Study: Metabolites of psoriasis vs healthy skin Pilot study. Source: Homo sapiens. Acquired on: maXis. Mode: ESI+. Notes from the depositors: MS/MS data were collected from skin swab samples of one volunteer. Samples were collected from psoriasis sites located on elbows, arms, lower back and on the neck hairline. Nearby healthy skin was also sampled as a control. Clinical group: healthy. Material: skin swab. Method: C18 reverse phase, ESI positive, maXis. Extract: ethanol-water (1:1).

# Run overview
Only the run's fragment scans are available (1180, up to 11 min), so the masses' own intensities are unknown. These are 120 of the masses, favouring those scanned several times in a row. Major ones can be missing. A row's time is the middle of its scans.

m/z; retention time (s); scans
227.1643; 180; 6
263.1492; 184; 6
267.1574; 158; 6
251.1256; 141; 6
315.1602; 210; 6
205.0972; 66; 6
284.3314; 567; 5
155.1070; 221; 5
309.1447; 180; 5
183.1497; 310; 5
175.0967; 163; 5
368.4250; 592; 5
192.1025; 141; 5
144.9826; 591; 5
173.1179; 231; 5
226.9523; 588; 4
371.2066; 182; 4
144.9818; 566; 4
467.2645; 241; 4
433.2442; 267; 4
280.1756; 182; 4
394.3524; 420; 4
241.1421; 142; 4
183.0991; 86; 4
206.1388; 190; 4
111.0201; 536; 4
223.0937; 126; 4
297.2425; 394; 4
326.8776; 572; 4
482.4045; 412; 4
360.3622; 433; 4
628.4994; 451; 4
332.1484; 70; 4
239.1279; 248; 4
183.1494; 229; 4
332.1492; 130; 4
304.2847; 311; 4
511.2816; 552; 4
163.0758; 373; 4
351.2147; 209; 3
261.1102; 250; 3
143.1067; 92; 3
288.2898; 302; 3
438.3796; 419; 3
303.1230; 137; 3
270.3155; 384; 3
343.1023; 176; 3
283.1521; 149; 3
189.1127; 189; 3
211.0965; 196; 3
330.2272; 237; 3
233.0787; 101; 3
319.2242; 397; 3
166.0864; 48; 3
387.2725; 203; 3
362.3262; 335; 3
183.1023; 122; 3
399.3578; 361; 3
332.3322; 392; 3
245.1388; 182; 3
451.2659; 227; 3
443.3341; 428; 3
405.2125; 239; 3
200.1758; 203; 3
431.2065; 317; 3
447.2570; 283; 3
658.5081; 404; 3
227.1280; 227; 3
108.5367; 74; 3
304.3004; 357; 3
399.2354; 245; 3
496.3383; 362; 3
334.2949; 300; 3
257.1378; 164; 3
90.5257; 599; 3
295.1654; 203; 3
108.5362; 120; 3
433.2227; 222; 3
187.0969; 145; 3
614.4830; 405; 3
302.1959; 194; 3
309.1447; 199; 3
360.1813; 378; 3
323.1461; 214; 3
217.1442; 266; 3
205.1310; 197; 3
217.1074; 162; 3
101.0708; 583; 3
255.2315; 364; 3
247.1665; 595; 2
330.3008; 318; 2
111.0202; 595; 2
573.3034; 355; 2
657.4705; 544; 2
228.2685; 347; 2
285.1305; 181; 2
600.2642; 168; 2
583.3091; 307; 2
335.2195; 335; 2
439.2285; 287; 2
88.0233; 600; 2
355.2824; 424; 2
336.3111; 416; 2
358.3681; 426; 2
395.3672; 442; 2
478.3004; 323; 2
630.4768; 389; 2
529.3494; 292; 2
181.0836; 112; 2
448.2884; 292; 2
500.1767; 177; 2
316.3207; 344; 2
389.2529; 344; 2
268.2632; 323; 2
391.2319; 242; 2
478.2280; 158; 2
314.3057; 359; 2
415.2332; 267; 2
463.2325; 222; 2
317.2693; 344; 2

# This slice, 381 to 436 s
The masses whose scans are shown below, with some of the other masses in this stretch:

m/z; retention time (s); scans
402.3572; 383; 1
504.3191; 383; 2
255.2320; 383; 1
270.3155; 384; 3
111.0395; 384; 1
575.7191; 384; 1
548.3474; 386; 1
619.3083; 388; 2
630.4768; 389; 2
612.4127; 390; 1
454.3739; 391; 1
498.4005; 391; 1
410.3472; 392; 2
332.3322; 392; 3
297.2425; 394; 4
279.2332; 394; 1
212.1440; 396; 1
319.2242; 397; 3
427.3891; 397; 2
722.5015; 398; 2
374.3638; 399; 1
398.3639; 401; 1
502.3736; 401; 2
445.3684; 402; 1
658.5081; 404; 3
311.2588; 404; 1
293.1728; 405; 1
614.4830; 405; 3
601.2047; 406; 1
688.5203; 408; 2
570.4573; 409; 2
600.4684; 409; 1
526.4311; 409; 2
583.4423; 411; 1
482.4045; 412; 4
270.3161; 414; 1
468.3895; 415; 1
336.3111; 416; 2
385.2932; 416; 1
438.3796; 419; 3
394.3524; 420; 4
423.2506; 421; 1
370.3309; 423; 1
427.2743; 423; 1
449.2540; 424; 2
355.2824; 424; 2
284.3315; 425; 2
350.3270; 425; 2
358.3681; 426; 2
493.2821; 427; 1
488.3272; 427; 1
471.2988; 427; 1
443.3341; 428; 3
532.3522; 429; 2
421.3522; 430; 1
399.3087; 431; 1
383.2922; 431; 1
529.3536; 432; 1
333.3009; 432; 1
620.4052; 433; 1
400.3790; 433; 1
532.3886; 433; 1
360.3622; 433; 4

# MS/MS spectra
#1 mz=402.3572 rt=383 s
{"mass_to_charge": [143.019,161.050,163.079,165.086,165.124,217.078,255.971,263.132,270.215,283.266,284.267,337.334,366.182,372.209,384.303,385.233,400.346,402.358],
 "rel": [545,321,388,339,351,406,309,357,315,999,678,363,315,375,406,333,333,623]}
Tentative composition C23H48NO4+. This scan alone may not settle the call. Much of the strong signal is not assigned to this ion.

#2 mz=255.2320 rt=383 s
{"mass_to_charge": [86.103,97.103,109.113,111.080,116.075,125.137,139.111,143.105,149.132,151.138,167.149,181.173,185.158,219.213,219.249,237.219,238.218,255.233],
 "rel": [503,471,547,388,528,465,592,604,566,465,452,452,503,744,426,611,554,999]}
Tentative composition C16H31O2+. Much of the strong signal is not assigned to this ion.

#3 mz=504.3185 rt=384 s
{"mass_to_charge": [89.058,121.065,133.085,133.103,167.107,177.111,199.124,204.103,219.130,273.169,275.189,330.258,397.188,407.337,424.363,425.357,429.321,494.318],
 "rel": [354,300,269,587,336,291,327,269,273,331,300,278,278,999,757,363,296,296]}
By mass alone: 167.107 C10H15O2+, 121.065 C8H9O+. No formula scored well. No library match.

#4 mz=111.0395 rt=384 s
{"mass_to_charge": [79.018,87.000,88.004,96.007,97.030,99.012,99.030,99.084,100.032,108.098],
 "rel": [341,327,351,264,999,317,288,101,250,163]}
No formula scored well. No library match.

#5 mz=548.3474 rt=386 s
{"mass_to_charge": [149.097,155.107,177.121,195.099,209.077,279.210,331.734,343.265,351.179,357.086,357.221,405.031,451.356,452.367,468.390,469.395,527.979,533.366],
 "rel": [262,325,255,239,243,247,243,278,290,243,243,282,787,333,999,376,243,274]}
Neutral losses: SO3 to 468.390. By mass alone: 155.107 C9H15O2+. No formula scored well. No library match.

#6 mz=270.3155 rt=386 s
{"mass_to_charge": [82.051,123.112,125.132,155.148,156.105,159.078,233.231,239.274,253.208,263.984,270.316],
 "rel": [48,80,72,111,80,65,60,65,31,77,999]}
Tentative composition C18H40N+.

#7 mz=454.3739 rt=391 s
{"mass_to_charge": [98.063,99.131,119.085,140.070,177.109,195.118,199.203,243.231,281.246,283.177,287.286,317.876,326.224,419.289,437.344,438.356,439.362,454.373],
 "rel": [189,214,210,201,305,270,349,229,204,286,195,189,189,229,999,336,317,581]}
Ion formula C23H52NO7+; adduct and structure open. This scan alone may not settle the call.

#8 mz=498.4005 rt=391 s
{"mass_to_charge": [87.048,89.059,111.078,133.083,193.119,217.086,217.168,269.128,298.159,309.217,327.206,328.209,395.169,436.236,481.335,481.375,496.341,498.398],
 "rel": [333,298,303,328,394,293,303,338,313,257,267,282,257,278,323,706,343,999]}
Tentative composition C25H56NO8+. This spectrum alone may not be enough to confirm it.

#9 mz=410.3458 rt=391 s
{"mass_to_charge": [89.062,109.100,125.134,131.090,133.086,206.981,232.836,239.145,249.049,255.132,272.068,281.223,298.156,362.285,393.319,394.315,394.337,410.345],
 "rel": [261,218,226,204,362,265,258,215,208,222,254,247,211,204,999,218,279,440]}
Neutral losses: NH3 to 393.319. By mass alone: 133.086 C6H13O3+. No formula scored well. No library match.

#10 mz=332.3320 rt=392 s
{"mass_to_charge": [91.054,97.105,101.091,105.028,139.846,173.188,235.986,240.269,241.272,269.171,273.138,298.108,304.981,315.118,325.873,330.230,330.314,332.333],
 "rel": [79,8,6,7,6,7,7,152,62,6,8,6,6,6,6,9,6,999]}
[M]+ of C23H42N; a weak lead is Benzyl-dimethyl-tetradecylammonium, CCCCCCCCCCCCCC[N+](C)(C)Cc1ccccc1 or something close to it. This scan alone may not settle the call.
Peaks: 332.333 = C23H42N+ (precursor); 240.269 = C16H34N+; 91.054 = C7H7+

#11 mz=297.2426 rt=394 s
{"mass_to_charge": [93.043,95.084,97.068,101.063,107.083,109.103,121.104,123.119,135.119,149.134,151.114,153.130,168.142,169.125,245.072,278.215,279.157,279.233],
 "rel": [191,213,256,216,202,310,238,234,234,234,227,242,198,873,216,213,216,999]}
Ion formula C18H33O3+; adduct and structure open. Much of the strong signal is not assigned to this ion.

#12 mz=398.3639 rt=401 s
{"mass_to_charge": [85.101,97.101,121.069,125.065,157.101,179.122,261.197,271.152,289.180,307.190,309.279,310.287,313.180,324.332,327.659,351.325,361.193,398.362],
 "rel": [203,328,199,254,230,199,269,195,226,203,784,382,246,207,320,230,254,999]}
Tentative composition C24H48NO3+.

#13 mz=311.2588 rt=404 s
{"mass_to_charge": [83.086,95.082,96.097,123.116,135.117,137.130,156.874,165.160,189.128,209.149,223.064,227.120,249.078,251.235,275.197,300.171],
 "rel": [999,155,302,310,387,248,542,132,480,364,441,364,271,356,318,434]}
Tentative composition C19H35O3+.

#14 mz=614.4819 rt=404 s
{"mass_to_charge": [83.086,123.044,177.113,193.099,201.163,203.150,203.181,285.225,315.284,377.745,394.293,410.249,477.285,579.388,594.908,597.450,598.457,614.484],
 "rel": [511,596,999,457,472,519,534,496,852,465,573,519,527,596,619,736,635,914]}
Tentative composition C31H68NO10+. This scan alone may not settle the call.

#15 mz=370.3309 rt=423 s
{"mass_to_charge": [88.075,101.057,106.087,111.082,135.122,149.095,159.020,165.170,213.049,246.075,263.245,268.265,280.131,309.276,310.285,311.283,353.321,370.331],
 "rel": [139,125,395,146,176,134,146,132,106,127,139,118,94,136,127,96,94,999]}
Tentative composition C22H44NO3+.

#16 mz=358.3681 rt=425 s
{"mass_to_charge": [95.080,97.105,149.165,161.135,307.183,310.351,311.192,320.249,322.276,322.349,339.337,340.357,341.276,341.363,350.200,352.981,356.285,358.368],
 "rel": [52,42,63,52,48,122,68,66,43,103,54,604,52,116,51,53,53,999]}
Ion formula C22H48NO2+; adduct and structure open.
Peaks: 358.368 = C22H48NO2+ (precursor); 340.357 = C22H46NO+

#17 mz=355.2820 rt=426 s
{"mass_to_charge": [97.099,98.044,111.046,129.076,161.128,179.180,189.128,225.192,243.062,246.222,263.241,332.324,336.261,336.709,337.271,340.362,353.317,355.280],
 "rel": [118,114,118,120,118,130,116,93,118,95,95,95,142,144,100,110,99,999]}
Tentative composition C19H40NaO4+. Another ion of the same compound would help confirm this.

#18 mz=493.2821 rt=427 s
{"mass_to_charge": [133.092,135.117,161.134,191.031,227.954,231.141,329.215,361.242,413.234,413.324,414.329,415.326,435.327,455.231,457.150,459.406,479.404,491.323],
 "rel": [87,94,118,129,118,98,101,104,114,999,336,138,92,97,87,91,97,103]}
Neutral losses: SO3 to 413.324. By mass alone: 135.117 C10H15+. No formula scored well. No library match.

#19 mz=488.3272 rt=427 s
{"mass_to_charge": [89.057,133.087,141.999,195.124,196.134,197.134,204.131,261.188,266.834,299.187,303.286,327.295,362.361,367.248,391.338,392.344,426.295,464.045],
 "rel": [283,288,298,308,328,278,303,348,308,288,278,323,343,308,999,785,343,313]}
By mass alone: 133.087 C6H13O3+. No formula scored well. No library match.

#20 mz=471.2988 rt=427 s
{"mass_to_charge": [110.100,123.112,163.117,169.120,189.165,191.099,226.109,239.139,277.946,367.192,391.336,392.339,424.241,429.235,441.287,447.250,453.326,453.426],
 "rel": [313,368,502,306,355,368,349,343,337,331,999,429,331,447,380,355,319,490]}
Neutral losses: CH2O to 441.287. No formula scored well. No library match.

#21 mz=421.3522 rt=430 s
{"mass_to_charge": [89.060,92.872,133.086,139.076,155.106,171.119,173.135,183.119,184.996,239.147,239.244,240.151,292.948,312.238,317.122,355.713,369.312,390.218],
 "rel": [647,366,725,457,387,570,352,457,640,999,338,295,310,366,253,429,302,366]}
By mass alone: 133.086 C6H13O3+, 89.060 C4H9O2+. No formula scored well. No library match.

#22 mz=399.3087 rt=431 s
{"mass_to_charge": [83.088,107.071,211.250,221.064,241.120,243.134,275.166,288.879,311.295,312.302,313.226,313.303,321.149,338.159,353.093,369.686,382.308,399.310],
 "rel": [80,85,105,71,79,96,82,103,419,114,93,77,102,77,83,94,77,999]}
Tentative composition C21H44NaO5+. Another ion of the same compound would help confirm this.

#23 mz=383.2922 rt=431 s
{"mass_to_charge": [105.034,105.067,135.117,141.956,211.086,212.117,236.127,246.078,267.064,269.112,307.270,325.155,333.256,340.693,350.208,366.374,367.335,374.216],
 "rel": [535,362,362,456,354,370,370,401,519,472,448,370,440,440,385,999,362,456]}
By mass alone: 135.117 C10H15+. No formula scored well. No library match.

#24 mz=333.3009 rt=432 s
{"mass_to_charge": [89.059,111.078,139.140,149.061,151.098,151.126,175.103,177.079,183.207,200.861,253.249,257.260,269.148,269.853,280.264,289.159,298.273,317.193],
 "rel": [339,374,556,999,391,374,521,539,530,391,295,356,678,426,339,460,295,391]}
Tentative composition C19H41O4+. This scan alone may not settle the call. Much of the strong signal is not assigned to this ion.

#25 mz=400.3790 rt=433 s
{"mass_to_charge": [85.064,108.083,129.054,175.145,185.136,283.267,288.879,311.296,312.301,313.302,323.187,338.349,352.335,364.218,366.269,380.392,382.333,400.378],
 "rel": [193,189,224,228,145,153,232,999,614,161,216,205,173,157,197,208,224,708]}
Tentative composition C24H50NO3+. This scan alone may not settle the call.

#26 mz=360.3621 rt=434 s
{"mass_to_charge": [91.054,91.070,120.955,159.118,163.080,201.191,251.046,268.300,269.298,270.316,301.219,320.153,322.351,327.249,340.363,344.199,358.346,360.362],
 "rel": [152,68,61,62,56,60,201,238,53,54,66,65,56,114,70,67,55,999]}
[M]+ of C25H46N; a weak lead is Cetalkonium, CCCCCCCCCCCCCCCC[N+](C)(C)Cc1ccccc1 or something close to it.

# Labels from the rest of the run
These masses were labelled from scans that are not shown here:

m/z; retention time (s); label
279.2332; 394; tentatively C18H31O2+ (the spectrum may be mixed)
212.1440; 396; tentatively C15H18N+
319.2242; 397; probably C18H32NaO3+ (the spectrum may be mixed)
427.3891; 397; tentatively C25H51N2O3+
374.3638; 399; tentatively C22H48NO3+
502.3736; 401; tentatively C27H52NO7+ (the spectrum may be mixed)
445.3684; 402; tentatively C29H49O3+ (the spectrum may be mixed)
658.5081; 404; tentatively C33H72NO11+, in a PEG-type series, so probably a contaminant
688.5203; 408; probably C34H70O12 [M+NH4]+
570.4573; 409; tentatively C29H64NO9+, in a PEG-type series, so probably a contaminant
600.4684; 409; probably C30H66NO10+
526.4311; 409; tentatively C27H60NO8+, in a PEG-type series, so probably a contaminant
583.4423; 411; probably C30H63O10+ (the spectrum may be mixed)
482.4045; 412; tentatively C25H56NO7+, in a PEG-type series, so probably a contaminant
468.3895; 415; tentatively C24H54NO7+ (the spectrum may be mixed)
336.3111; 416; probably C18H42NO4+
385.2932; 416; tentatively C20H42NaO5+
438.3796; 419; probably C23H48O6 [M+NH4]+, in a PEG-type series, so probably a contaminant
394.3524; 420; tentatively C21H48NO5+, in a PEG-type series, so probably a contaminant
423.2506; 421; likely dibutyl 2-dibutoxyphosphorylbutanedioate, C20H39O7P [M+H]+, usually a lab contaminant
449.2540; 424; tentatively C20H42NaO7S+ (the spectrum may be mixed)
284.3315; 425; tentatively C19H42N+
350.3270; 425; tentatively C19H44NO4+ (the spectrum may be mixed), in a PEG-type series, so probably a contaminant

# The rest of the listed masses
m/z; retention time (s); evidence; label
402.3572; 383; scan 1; tentatively C23H48NO4+ (the spectrum may be mixed)
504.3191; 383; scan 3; not assigned
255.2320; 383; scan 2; tentatively C16H31O2+ (the spectrum may be mixed)
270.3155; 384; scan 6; tentatively C18H40N+
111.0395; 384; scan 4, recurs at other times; not assigned (perhaps background, or a peak's tail)
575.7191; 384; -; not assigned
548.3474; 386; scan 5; not assigned
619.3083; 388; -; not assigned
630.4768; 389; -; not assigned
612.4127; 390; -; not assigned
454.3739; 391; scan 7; probably C23H52NO7+
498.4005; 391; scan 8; tentatively C25H56NO8+
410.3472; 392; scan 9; not assigned
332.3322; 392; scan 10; tentatively Benzyl-dimethyl-tetradecylammonium or an isomer, C23H42N [M]+, usually a lab contaminant
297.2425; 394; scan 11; probably C18H33O3+ (the spectrum may be mixed)
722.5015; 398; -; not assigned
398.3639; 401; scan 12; tentatively C24H48NO3+
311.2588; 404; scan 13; tentatively C19H35O3+
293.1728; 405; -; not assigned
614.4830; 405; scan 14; tentatively C31H68NO10+, in a PEG-type series, so probably a contaminant
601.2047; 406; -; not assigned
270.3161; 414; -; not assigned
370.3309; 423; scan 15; tentatively C22H44NO3+
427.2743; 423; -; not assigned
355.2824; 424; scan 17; tentatively C19H40NaO4+
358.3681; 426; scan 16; C22H48NO2+
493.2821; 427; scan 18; not assigned
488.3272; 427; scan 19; not assigned
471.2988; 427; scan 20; not assigned
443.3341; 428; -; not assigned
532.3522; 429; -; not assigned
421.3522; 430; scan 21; not assigned
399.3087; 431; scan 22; tentatively C21H44NaO5+
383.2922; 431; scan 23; not assigned
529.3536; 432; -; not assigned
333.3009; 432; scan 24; tentatively C19H41O4+ (the spectrum may be mixed)
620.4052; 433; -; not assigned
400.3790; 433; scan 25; tentatively C24H50NO3+
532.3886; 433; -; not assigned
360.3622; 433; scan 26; tentatively Cetalkonium or an isomer, C25H46N [M]+, usually a lab contaminant